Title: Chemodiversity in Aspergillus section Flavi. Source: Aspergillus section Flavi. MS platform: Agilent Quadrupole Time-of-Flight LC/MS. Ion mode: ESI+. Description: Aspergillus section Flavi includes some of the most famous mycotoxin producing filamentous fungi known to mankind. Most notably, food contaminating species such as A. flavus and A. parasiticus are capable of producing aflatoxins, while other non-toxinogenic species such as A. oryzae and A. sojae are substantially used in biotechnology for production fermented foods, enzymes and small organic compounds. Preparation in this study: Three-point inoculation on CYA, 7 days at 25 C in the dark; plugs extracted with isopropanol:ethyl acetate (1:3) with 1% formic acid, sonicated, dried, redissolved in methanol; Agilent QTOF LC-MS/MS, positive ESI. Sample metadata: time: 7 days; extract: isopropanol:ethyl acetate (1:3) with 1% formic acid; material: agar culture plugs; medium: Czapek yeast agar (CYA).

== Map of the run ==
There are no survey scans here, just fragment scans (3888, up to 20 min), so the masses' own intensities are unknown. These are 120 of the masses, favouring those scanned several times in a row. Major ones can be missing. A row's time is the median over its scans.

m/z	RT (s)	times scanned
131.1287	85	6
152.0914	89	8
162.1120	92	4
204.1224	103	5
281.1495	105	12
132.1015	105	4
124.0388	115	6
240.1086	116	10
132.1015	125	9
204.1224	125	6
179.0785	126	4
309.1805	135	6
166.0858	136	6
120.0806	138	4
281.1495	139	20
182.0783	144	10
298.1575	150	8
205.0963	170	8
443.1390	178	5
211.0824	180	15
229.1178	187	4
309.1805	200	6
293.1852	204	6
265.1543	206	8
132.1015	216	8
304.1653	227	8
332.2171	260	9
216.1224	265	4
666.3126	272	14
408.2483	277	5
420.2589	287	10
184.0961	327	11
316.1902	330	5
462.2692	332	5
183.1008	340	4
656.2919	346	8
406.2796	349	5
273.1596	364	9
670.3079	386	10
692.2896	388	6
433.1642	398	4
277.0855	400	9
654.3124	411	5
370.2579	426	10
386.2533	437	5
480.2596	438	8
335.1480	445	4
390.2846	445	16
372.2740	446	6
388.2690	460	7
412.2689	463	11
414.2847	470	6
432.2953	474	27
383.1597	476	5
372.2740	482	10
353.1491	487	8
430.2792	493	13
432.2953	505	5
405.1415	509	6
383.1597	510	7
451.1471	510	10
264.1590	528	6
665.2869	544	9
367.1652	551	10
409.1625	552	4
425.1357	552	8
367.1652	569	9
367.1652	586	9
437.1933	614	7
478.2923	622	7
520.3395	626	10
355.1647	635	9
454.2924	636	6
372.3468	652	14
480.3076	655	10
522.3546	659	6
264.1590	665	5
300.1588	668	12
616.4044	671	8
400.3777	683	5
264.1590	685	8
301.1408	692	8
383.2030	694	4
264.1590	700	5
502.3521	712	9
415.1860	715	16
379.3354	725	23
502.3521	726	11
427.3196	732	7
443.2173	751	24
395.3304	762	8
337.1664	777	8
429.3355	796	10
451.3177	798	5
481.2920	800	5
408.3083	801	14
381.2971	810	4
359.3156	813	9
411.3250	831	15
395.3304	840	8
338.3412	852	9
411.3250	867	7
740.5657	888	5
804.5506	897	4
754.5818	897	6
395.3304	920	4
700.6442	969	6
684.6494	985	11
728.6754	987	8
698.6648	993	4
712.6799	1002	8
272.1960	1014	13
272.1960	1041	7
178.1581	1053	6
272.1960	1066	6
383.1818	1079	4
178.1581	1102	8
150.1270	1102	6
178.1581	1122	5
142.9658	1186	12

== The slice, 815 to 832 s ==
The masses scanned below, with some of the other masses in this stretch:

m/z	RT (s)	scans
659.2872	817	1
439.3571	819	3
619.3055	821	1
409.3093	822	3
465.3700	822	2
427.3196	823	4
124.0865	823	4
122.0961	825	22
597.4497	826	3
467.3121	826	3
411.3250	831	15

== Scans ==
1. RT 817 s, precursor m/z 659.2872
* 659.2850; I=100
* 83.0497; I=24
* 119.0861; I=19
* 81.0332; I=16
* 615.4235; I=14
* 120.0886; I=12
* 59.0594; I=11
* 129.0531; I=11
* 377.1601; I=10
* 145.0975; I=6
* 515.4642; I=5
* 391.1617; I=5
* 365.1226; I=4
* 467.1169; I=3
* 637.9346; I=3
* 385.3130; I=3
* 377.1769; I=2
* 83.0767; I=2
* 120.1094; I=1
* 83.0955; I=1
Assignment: Best ion formula, uncertain: C33H50NaO8P2+. Another ion of the same compound would help confirm this. Confidence 0.68.
Peak formulas, by exact mass:
- 81.0332 C5H5O+
- 83.0497 C5H7O+
- 119.0861 C9H11+
- 659.2850 C33H50NaO8P2+ precursor

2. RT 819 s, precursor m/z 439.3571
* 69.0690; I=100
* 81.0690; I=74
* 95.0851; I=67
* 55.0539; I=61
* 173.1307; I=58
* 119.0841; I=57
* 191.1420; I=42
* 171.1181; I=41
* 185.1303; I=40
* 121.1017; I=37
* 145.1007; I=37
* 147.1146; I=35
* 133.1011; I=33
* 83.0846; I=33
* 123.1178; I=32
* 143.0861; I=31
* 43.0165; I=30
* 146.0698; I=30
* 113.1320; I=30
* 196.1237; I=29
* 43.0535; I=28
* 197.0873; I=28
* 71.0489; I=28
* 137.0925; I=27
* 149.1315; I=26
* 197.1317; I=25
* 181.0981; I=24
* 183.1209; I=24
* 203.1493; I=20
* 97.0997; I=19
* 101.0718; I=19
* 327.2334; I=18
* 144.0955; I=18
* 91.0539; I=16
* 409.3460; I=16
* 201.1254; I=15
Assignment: The ion is C30H47O2+. Confidence 0.98.
Peak formulas, by exact mass:
- 43.0535 C3H7+
- 55.0539 C4H7+
- 69.0690 C5H9+
- 71.0489 C4H7O+
- 81.0690 C6H9+
- 83.0846 C6H11+
- 91.0539 C7H7+
- 95.0851 C7H11+
- 113.1320 C8H17+
- 121.1017 C9H13+
- 133.1011 C10H13+
- 143.0861 C11H11+
- 145.1007 C11H13+
- 149.1315 C11H17+
- 191.1420 C13H19O+
- 196.1237 C15H16+•
- 197.1317 C15H17+
- 409.3460 C29H45O+

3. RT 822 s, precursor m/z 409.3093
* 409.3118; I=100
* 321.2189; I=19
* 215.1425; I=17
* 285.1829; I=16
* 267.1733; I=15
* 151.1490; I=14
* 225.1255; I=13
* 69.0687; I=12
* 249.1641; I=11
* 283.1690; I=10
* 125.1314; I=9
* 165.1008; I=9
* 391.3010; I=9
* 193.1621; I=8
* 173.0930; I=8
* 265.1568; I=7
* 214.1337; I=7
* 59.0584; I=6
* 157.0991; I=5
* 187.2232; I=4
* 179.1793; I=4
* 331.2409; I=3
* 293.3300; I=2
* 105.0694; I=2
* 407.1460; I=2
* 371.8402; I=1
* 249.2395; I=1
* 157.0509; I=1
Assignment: Formula candidates: C28H41O2+, score 0.93. If C28H41O2+: assigned product ions: 331.2409 C25H31+, 321.2189 C23H29O+, 285.1829 C19H25O2+, 283.1690 C19H23O2+, 267.1733 C19H23O+, 265.1568 C19H21O+, 249.1641 C19H21+, 215.1425 C15H19O+, 179.1793 C13H23+, 125.1314 C9H17+, 105.0694 C8H9+.

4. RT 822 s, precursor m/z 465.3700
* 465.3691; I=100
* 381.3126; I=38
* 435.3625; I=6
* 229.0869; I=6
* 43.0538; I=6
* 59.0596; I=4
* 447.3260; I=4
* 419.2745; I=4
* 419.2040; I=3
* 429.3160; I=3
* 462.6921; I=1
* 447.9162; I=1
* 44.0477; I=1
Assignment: Formula candidates: C32H49O2+, score 0.22. Small ions: 59.0596 C2H7N2+, 43.0538 C3H7+.

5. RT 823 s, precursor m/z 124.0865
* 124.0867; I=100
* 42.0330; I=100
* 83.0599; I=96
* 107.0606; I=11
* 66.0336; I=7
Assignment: The ion is C6H10N3+. Confidence 0.98.
Peak formulas, by exact mass:
- 42.0330 C2H4N+
- 66.0336 C4H4N+
- 83.0599 C4H7N2+
- 107.0606 C6H7N2+
- 124.0867 C6H10N3+ precursor

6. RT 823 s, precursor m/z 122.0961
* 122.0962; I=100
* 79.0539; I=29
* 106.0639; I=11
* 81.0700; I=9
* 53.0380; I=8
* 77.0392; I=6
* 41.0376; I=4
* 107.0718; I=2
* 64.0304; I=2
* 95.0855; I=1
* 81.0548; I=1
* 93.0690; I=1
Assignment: The ion is C8H12N+. Confidence 1.00.
Peak formulas, by exact mass:
- 41.0376 C3H5+
- 53.0380 C4H5+
- 77.0392 C6H5+
- 79.0539 C6H7+
- 81.0700 C6H9+
- 95.0855 C7H11+
- 106.0639 C7H8N+
- 122.0962 C8H12N+ precursor

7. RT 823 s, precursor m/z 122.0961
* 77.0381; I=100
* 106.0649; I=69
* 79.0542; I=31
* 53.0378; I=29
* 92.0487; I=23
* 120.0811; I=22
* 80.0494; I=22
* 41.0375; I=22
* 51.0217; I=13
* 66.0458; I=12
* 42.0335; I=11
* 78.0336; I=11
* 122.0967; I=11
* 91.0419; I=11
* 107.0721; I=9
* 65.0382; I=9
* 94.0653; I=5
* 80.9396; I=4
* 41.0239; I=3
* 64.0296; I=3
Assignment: Ion C8H12N+, likely [M+H]+ of C8H11N; structure open. Confidence 1.00. Class: Pyridines and derivatives.
Peak formulas, by exact mass:
- 41.0375 C3H5+
- 42.0335 C2H4N+
- 53.0378 C4H5+
- 65.0382 C5H5+
- 77.0381 C6H5+
- 78.0336 C5H4N+
- 79.0542 C6H7+
- 80.0494 C5H6N+
- 92.0487 C6H6N+
- 94.0653 C6H8N+
- 106.0649 C7H8N+
- 122.0967 C8H12N+ precursor
Structure candidates for C8H11N [M+H]+, most likely first:
- 2,4,6-Trimethylpyridine, Cc1cc(C)nc(C)c1, p=0.28
- 2,3,6-trimethylpyridine, Cc1ccc(C)c(C)n1, p=0.06
- 2,3,5-Trimethylpyridine, Cc1cnc(C)c(C)c1, p=0.04
- not listed, p=0.62

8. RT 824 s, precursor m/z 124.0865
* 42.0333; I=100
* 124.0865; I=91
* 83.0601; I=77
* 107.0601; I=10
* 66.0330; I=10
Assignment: The ion is C6H10N3+. Confidence 1.00.
Peak formulas, by exact mass:
- 42.0333 C2H4N+
- 66.0330 C4H4N+
- 83.0601 C4H7N2+
- 107.0601 C6H7N2+
- 124.0865 C6H10N3+ precursor

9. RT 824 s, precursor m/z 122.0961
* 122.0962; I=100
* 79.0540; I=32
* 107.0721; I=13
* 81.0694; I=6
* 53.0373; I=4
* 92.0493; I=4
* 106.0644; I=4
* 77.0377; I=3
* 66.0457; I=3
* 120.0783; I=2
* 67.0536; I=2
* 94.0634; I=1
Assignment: Ion C8H12N+, likely [M+H]+ of C8H11N; structure open. Confidence 0.97.
Peak formulas, by exact mass:
- 67.0536 C5H7+
- 77.0377 C6H5+
- 79.0540 C6H7+
- 81.0694 C6H9+
- 92.0493 C6H6N+
- 106.0644 C7H8N+
- 107.0721 C7H9N+•
- 122.0962 C8H12N+ precursor
Structure candidates for C8H11N [M+H]+, most likely first:
- 2,4,6-Trimethylpyridine, Cc1cc(C)nc(C)c1, p=0.48
- 2,3,6-trimethylpyridine, Cc1ccc(C)c(C)n1, p=0.06
- not listed, p=0.46

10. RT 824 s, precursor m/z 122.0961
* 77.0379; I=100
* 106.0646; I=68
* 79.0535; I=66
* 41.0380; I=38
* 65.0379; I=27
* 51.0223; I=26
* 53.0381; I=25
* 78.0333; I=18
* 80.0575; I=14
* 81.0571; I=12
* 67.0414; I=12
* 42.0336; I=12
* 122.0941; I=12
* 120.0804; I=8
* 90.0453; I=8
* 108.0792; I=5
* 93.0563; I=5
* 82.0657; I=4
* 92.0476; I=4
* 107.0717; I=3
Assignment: Ion C8H12N+, likely [M+H]+ of C8H11N; structure open. Confidence 0.98.
Peak formulas, by exact mass:
- 41.0380 C3H5+
- 42.0336 C2H4N+
- 51.0223 C4H3+
- 53.0381 C4H5+
- 65.0379 C5H5+
- 77.0379 C6H5+
- 78.0333 C5H4N+
- 79.0535 C6H7+
- 82.0657 C5H8N+
- 106.0646 C7H8N+
Structure candidates for C8H11N [M+H]+, most likely first:
- 2,4,6-Trimethylpyridine, Cc1cc(C)nc(C)c1, p=0.28
- 2,3,6-trimethylpyridine, Cc1ccc(C)c(C)n1, p=0.06
- 2,3,5-Trimethylpyridine, Cc1cnc(C)c(C)c1, p=0.04
- not listed, p=0.62

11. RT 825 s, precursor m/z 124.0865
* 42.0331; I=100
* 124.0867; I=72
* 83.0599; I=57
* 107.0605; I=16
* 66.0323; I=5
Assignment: The ion is C6H10N3+. Confidence 1.00.
Peak formulas, by exact mass:
- 42.0331 C2H4N+
- 83.0599 C4H7N2+
- 107.0605 C6H7N2+
- 124.0867 C6H10N3+ precursor

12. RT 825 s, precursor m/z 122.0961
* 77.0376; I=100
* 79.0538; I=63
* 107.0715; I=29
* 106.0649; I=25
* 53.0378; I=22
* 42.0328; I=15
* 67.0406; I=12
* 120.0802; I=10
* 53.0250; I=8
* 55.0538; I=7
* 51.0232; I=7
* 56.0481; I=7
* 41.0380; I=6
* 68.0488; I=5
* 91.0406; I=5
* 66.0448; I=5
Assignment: Ion C8H12N+, likely [M+H]+ of C8H11N; structure open. Confidence 0.97.
Peak formulas, by exact mass:
- 41.0380 C3H5+
- 42.0328 C2H4N+
- 51.0232 C4H3+
- 53.0378 C4H5+
- 55.0538 C4H7+
- 68.0488 C4H6N+
- 77.0376 C6H5+
- 79.0538 C6H7+
- 106.0649 C7H8N+
Structure candidates for C8H11N [M+H]+, most likely first:
- 2,4,6-Trimethylpyridine, Cc1cc(C)nc(C)c1, p=0.28
- 2,3,6-trimethylpyridine, Cc1ccc(C)c(C)n1, p=0.06
- 2,3,5-Trimethylpyridine, Cc1cnc(C)c(C)c1, p=0.04
- not listed, p=0.62

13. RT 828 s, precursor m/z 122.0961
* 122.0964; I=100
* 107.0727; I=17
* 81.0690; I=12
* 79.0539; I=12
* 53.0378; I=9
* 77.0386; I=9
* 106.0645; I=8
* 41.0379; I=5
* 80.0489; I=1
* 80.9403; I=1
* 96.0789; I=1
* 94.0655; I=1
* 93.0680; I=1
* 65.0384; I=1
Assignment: The ion is C8H12N+. Confidence 1.00. Class: Pyridines and derivatives.
Peak formulas, by exact mass:
- 41.0379 C3H5+
- 53.0378 C4H5+
- 77.0386 C6H5+
- 79.0539 C6H7+
- 80.0489 C5H6N+
- 81.0690 C6H9+
- 94.0655 C6H8N+
- 106.0645 C7H8N+
- 107.0727 C7H9N+•
- 122.0964 C8H12N+ precursor

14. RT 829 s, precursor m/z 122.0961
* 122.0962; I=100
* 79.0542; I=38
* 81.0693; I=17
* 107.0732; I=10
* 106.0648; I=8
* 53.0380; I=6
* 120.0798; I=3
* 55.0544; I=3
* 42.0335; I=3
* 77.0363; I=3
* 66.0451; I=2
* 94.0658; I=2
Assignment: The ion is C8H12N+. Confidence 1.00.
Peak formulas, by exact mass:
- 42.0335 C2H4N+
- 53.0380 C4H5+
- 55.0544 C4H7+
- 79.0542 C6H7+
- 81.0693 C6H9+
- 94.0658 C6H8N+
- 106.0648 C7H8N+
- 107.0732 C7H9N+•
- 122.0962 C8H12N+ precursor

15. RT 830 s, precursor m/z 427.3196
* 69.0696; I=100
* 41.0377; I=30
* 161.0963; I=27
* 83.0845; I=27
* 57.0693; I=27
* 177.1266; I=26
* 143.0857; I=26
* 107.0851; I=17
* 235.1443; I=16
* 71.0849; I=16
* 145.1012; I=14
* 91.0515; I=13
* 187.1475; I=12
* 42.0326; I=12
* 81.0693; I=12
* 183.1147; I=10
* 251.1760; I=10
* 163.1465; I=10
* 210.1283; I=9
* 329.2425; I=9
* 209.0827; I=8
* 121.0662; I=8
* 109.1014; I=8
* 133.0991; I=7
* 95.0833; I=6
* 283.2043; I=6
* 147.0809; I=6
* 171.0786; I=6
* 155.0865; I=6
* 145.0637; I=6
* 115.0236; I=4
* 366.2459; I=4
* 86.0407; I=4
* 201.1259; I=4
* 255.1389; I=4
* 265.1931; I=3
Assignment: The ion is C28H43O3+. Confidence 0.98.
Peak formulas, by exact mass:
- 41.0377 C3H5+
- 57.0693 C4H9+
- 69.0696 C5H9+
- 71.0849 C5H11+
- 81.0693 C6H9+
- 83.0845 C6H11+
- 107.0851 C8H11+
- 109.1014 C8H13+
- 143.0857 C11H11+
- 145.0637 C10H9O+
- 145.1012 C11H13+
- 147.0809 C10H11O+
- 161.0963 C11H13O+
- 177.1266 C12H17O+
- 187.1475 C14H19+
- 283.2043 C20H27O+

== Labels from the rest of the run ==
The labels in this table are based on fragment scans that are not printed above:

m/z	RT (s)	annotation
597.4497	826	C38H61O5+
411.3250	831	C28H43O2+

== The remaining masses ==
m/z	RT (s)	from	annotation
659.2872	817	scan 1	tentatively C33H50NaO8P2+
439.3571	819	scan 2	C30H47O2+
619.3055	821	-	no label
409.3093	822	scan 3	no label
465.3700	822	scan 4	no label
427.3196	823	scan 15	C28H43O3+
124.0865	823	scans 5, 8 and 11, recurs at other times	C6H10N3+ (perhaps background, or a peak's tail)
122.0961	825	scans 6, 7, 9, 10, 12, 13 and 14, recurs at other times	probably C8H11N [M+H]+ (perhaps background, or a peak's tail)
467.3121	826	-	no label